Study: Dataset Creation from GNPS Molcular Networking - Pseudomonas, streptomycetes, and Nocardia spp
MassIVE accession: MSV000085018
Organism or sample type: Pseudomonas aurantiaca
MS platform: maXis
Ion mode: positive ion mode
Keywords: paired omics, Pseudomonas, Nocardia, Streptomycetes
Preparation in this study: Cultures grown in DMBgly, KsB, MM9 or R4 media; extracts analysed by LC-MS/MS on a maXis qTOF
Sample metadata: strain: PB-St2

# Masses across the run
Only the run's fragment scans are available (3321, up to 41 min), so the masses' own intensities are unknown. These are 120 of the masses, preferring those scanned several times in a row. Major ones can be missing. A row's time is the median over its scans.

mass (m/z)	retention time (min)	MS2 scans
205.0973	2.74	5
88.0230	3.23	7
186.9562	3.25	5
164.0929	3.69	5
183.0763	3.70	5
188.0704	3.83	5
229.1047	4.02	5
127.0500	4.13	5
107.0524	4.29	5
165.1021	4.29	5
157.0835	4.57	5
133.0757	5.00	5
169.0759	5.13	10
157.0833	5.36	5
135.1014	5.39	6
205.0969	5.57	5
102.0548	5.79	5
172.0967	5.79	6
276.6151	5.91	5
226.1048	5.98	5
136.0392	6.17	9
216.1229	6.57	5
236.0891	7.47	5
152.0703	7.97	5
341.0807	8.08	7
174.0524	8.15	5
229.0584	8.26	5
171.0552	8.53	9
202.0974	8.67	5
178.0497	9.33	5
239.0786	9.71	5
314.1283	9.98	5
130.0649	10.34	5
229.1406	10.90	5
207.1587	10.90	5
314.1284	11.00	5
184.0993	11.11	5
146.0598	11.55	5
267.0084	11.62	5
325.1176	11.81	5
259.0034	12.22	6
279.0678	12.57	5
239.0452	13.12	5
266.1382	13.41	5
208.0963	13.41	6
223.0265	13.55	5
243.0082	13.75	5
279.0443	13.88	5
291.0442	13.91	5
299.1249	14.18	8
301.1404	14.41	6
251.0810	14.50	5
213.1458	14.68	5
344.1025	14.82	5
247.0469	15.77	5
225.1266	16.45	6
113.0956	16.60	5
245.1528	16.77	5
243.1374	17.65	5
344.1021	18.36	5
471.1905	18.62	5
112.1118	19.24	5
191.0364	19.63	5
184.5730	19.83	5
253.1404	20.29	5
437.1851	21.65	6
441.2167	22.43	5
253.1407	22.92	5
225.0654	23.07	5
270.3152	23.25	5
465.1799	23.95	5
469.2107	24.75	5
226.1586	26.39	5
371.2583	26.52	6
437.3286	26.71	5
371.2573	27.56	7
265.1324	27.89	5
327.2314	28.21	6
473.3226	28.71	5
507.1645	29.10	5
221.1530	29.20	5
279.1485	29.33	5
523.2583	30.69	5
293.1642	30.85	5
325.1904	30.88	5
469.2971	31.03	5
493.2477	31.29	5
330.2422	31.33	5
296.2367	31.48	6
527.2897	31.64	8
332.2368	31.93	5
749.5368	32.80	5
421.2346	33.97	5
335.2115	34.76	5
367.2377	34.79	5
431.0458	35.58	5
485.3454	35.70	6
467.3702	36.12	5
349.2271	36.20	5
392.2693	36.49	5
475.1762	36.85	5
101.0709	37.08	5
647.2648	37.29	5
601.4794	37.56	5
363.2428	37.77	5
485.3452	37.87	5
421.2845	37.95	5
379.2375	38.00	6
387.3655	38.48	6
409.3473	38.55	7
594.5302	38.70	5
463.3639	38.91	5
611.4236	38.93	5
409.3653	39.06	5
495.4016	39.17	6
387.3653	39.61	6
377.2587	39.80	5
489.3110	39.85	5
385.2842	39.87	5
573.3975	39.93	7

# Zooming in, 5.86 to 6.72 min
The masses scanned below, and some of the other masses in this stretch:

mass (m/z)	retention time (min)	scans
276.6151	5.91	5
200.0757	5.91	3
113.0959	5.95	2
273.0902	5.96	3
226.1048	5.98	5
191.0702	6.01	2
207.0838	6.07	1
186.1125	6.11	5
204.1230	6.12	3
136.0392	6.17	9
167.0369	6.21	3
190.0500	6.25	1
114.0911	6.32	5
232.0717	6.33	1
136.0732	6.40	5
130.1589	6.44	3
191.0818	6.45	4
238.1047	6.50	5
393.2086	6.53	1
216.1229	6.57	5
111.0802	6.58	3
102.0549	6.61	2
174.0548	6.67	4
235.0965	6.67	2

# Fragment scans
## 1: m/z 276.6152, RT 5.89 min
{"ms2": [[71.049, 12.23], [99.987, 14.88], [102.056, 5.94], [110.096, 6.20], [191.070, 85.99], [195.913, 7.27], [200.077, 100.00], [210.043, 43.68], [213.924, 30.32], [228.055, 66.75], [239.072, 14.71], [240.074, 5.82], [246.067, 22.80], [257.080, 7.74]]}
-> No annotation.

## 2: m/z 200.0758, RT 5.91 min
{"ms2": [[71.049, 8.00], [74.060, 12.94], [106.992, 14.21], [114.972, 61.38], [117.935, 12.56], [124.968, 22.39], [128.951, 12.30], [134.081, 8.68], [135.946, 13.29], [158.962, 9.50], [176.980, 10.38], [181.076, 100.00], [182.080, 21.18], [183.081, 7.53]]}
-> Low-mass fragments fit 134.081 C5H12NO3+.

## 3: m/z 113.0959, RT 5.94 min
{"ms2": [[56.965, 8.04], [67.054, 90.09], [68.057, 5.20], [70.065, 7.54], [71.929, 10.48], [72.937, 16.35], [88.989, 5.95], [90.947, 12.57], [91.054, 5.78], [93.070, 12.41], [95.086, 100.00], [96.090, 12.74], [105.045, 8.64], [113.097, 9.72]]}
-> Ion C7H13O+, likely [M+H]+ of C7H12O; structure open. Estimated probability 0.95.
Assigned peaks:
- 113.097 C7H13O+ (precursor)
- 95.086 C7H11+
- 67.054 C5H7+

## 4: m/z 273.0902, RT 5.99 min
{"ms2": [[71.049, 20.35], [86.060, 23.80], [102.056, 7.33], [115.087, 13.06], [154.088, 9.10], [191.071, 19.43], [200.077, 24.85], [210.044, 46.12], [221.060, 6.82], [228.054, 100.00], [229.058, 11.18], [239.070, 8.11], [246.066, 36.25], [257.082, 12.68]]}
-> Low-mass fragments fit 115.087 C5H11N2O+, 102.056 C4H8NO2+, 86.060 C4H8NO+.

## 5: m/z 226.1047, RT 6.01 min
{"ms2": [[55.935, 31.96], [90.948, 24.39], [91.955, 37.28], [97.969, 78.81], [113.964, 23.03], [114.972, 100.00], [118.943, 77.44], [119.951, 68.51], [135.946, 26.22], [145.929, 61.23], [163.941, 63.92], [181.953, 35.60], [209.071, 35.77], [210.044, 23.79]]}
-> Best ion formula, uncertain: C9H17NNaO4+. This ion alone may not settle the call. Much of the strong signal is not assigned to this ion.

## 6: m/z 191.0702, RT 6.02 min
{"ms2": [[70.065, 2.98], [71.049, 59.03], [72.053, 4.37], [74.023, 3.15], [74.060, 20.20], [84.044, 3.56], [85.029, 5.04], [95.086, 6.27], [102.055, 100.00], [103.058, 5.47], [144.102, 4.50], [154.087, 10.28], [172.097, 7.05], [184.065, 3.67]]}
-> Low-mass fragments fit 85.029 C4H5O2+, 74.060 C3H8NO+.

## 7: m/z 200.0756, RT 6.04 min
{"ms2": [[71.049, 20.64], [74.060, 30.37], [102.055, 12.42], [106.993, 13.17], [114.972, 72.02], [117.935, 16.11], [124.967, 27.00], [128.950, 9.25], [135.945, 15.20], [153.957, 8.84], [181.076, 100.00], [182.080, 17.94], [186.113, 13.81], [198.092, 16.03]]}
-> Low-mass fragments fit 102.055 C4H8NO2+, 74.060 C3H8NO+.

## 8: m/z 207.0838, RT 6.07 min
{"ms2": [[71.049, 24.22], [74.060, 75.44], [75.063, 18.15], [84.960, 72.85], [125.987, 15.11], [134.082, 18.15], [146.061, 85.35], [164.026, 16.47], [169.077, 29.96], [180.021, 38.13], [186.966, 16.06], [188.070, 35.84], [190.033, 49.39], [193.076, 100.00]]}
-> Low-mass fragments fit 134.082 C5H12NO3+, 74.060 C3H8NO+.

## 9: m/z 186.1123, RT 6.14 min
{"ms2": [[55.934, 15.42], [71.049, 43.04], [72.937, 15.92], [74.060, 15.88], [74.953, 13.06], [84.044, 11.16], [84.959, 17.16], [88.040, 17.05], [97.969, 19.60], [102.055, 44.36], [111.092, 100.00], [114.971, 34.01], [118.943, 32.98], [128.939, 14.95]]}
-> Ion C9H16NO3+, likely [M+H]+ of C9H15NO3; structure open. Much of the strong signal is not assigned to this ion.

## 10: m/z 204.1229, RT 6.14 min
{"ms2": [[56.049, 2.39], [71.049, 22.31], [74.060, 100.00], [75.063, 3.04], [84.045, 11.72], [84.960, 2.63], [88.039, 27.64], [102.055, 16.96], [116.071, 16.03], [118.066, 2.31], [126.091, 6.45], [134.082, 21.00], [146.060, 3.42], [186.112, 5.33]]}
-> Level 3: related to the [M+H]+ ion of 2 -(Butylamido)-4-hydroxybutanoic acid, CCCC(=O)NC(CCO)C(=O)O, with +CH2 (+14.0157 Da). (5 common, 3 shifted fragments) Ion C9H18NO4+, neutral C9H17NO4. The formula is firmer than the structure.
Assigned peaks:
- 186.112 C9H16NO3+
- 134.082 C5H12NO3+
- 126.091 C7H12NO+
- 116.071 C5H10NO2+
- 102.055 C4H8NO2+
- 88.039 C3H6NO2+
- 84.045 C4H6NO+
- 74.060 C3H8NO+
- 71.049 C4H7O+
- 56.049 C3H6N+

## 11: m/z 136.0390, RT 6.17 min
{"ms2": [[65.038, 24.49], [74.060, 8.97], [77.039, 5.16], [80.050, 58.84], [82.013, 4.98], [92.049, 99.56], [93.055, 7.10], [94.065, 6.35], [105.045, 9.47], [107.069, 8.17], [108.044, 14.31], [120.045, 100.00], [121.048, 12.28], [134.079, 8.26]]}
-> Composition C7H6NO2+; not identified further. Estimated probability 1.00.
Assigned peaks:
- 108.044 C6H6NO+
- 92.049 C6H6N+
- 80.050 C5H6N+
- 77.039 C6H5+
- 65.038 C5H5+

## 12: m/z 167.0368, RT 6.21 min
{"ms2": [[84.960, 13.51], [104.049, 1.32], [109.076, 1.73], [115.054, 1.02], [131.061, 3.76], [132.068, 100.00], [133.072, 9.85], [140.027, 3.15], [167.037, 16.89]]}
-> Ion C8H8ClN2+, likely [M+H]+ of C8H7ClN2; structure open. Estimated probability 0.96.
Assigned peaks:
- 167.037 C8H8ClN2+ (precursor)
- 132.068 C8H8N2+•

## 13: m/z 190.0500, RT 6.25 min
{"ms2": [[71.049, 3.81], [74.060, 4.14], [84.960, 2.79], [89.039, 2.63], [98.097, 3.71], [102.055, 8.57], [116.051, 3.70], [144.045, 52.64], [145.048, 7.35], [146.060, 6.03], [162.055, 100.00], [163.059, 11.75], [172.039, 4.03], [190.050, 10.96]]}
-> Likely Kynurenic acid, O=C(O)c1cc(=O)c2ccccc2[nH]1 (C10H7NO3, [M+H]+). Estimated probability 0.76. Likely class: Quinolines and derivatives.
Candidates for C10H7NO3 [M+H]+, with the chance of each:
- Kynurenic acid, O=C(O)c1cc(=O)c2ccccc2[nH]1 0.76
- 8-hydroxy-2-quinolinecarboxylic acid, O=C(O)c1ccc2cccc(O)c2n1 0.05
- something else 0.19
Assigned peaks:
- 190.050 C10H8NO3+ (precursor)
- 172.039 C10H6NO2+
- 162.055 C9H8NO2+
- 146.060 C9H8NO+
- 144.045 C9H6NO+

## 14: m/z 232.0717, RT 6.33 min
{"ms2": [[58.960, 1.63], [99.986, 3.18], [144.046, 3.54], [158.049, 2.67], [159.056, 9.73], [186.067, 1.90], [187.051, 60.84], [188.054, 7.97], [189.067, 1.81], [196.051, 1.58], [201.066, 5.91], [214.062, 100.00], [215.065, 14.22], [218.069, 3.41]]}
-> Level 4: C11H9N3O3 | [M+H]+.
Assigned peaks:
- 214.062 C11H8N3O2+
- 187.051 C10H7N2O2+
- 159.056 C9H7N2O+

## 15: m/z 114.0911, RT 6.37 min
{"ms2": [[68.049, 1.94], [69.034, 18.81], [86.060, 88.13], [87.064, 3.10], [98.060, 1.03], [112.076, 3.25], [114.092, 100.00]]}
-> Tentatively 1-Ethyl-2-pyrrolidinone, CCN1CCCC1=O (C6H11NO, [M+H]+). Estimated probability 0.64.
Candidates for C6H11NO [M+H]+, with the chance of each:
- 1-Ethyl-2-pyrrolidinone, CCN1CCCC1=O 0.64
- something else 0.36
Assigned peaks:
- 114.092 C6H12NO+ (precursor)
- 86.060 C4H8NO+
- 69.034 C4H5O+

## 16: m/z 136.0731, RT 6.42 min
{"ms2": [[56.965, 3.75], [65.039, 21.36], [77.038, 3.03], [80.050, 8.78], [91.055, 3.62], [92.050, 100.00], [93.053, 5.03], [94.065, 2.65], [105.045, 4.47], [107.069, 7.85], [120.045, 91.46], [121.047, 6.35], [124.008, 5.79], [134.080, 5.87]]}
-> Comes out with scan 15, and the two masses fit one molecule, C6H11NO, as [M+H]+ there and [M+Na]+ here. That would make the ion C6H11NNaO+.

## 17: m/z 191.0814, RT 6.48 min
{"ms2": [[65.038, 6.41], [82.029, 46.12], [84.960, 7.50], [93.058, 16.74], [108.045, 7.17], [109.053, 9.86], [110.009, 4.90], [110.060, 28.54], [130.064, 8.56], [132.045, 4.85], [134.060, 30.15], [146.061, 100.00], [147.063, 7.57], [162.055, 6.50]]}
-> Ion C10H11N2O2+, likely [M+H]+ of C10H10N2O2; structure open. Estimated probability 0.78.
Assigned peaks:
- 162.055 C9H8NO2+
- 146.061 C9H8NO+
- 134.060 C8H8NO+
- 132.045 C8H6NO+
- 130.064 C9H8N+
- 110.060 C6H8NO+
- 108.045 C6H6NO+
- 93.058 C6H7N+•
- 82.029 C4H4NO+
- 65.038 C5H5+

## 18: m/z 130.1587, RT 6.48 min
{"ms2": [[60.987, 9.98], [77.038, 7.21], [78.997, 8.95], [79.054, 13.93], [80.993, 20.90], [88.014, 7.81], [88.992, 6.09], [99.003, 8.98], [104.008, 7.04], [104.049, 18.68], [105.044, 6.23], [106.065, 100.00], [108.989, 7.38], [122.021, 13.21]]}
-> Best ion formula, uncertain: C8H20N+. Much of the strong signal is not assigned to this ion.

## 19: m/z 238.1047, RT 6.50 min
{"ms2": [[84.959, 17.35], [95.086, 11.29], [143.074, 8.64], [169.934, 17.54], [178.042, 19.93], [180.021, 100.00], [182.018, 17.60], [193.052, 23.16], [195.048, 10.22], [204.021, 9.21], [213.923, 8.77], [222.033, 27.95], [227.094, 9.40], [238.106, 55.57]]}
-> Composition C10H17NNaO4+; not identified further. This ion alone may not settle the call. Much of the strong signal is not assigned to this ion.

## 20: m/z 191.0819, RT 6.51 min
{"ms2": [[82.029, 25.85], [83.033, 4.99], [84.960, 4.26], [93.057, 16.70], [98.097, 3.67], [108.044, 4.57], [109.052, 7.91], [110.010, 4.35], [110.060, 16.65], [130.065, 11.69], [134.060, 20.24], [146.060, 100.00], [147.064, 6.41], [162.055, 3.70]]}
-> Ion C10H11N2O2+, likely [M+H]+ of C10H10N2O2; structure open. Estimated probability 0.78.
Assigned peaks:
- 146.060 C9H8NO+
- 134.060 C8H8NO+
- 130.065 C9H8N+
- 110.060 C6H8NO+
- 108.044 C6H6NO+
- 93.057 C6H7N+•
- 82.029 C4H4NO+

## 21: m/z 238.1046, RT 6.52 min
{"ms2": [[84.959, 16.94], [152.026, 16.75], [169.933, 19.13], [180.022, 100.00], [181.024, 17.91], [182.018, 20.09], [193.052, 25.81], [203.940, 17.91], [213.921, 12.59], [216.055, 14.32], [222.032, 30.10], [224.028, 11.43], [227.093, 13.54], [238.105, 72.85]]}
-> Composition C10H17NNaO4+; not identified further. This ion alone may not settle the call. Much of the strong signal is not assigned to this ion.

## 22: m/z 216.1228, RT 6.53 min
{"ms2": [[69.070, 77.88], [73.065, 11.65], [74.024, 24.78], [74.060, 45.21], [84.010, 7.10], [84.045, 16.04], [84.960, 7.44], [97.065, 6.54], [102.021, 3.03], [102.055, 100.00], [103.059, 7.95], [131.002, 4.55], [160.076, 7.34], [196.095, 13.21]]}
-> Ion C10H18NO4+, likely [M+H]+ of C10H17NO4; structure open. Estimated probability 0.96. Likely class: Carboxylic acids and derivatives.
Assigned peaks:
- 102.055 C4H8NO2+
- 97.065 C6H9O+
- 84.045 C4H6NO+
- 74.060 C3H8NO+
- 74.024 C2H4NO2+
- 73.065 C4H9O+
- 69.070 C5H9+

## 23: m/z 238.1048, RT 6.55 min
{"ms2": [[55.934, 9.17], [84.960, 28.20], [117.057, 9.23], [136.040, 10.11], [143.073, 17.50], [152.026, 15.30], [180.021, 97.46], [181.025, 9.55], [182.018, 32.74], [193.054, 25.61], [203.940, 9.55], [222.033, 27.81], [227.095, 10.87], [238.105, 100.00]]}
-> Appears at about the same time as scan 22, and the two masses fit one molecule, C10H17NO4, as [M+H]+ there and [M+Na]+ here. That would make the ion C10H17NNaO4+.

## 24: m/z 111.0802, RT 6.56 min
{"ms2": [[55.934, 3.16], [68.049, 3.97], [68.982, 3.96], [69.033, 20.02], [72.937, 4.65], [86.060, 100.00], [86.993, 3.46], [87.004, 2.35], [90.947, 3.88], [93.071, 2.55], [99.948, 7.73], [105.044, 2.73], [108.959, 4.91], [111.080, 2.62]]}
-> Composition C7H11O+; not identified further. A better scan would help confirm this. Much of the strong signal is not assigned to this ion.

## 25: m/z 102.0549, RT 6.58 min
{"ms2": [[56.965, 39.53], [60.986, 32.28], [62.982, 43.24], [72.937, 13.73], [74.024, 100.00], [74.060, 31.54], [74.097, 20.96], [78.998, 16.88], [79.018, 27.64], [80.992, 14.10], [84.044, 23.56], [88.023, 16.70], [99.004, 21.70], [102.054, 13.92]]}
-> Composition C4H8NO2+; not identified further. May be an in-source fragment. Much of the strong signal is not assigned to this ion.

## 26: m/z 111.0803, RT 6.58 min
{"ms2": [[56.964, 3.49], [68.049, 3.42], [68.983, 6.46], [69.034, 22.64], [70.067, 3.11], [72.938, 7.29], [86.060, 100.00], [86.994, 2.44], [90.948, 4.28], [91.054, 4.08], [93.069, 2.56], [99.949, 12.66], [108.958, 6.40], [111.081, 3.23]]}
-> Composition C7H11O+; not identified further. A better scan would help confirm this. Much of the strong signal is not assigned to this ion.

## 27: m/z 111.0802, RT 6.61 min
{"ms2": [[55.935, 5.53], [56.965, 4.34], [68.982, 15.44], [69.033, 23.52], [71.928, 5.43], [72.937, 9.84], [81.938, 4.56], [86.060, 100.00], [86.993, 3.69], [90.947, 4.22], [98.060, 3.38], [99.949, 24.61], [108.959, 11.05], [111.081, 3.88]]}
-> Composition C7H11O+; not identified further. A better scan would help confirm this. Much of the strong signal is not assigned to this ion.

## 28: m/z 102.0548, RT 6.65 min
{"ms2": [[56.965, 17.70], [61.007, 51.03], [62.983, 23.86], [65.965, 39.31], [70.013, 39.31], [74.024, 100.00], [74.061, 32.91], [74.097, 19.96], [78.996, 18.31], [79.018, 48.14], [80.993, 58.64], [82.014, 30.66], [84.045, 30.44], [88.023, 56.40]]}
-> Composition C4H8NO2+; not identified further. May be an in-source fragment. Much of the strong signal is not assigned to this ion.

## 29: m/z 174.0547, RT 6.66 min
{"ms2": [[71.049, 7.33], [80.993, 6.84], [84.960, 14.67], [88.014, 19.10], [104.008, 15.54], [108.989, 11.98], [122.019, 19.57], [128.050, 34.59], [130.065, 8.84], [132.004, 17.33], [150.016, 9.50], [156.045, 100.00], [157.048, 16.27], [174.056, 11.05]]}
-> Ion C10H8NO2+, likely [M+H]+ of C10H7NO2; structure open. Estimated probability 0.94.
Assigned peaks:
- 174.056 C10H8NO2+ (precursor)
- 156.045 C10H6NO+
- 130.065 C9H8N+
- 128.050 C9H6N+

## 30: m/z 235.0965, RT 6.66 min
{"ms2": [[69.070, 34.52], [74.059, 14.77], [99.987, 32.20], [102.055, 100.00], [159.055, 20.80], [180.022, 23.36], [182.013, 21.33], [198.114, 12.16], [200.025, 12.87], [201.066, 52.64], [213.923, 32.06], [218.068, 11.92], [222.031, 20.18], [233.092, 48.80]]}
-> Low-mass fragments fit 102.055 C4H8NO2+, 74.059 C3H8NO+, 69.070 C5H9+.

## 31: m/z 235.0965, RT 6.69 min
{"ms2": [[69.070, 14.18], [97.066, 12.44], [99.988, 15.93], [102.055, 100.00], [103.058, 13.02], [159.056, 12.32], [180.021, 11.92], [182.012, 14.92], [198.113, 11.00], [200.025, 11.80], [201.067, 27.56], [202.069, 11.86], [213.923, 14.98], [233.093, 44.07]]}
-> Low-mass fragments fit 102.055 C4H8NO2+, 97.066 C6H9O+, 69.070 C5H9+.

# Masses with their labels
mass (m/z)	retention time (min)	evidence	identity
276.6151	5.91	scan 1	unknown
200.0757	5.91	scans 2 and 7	unknown
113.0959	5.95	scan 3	probably C7H12O [M+H]+
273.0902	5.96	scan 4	unknown
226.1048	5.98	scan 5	tentatively C9H17NNaO4+ (the spectrum may be mixed)
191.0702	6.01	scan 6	unknown
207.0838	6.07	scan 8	unknown
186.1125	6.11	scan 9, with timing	probably [M+H-H2O]+ of the molecule that gives 204.1230 (C9H17NO4)
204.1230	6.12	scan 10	probably C9H17NO4 [M+H]+
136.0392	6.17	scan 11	C7H6NO2+
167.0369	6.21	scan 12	probably C8H7ClN2 [M+H]+
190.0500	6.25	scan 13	likely Kynurenic acid, C10H7NO3 [M+H]+
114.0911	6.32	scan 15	tentatively 1-Ethyl-2-pyrrolidinone, C6H11NO [M+H]+, usually a lab contaminant
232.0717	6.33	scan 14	probably C11H9N3O3 [M+H]+
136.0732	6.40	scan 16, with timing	probably [M+Na]+ of the molecule that gives 114.0911 (tentatively 1-Ethyl-2-pyrrolidinone), usually a lab contaminant
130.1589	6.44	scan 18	tentatively C8H20N+ (the spectrum may be mixed)
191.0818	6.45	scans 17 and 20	probably C10H10N2O2 [M+H]+
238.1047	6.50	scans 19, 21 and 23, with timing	probably [M+Na]+ of the molecule that gives 216.1229 (C10H17NO4)
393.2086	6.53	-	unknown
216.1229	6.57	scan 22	probably C10H17NO4 [M+H]+
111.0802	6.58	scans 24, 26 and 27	probably C7H11O+ (the spectrum may be mixed)
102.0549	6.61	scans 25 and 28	probably C4H8NO2+ (the spectrum may be mixed)
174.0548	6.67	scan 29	probably C10H7NO2 [M+H]+
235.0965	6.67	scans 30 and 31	unknown

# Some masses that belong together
- At 6.12 min, 2 masses probably come from one molecule, C9H17NO4: 204.1230 [M+H]+ and 186.1125 [M+H-H2O]+.
- At 6.32 min, 2 masses probably come from one molecule, tentatively 1-Ethyl-2-pyrrolidinone (C6H11NO), usually a lab contaminant: 114.0911 [M+H]+ and 136.0732 [M+Na]+.
- At 6.57 min, 2 masses probably come from one molecule, C10H17NO4: 216.1229 [M+H]+ and 238.1047 [M+Na]+.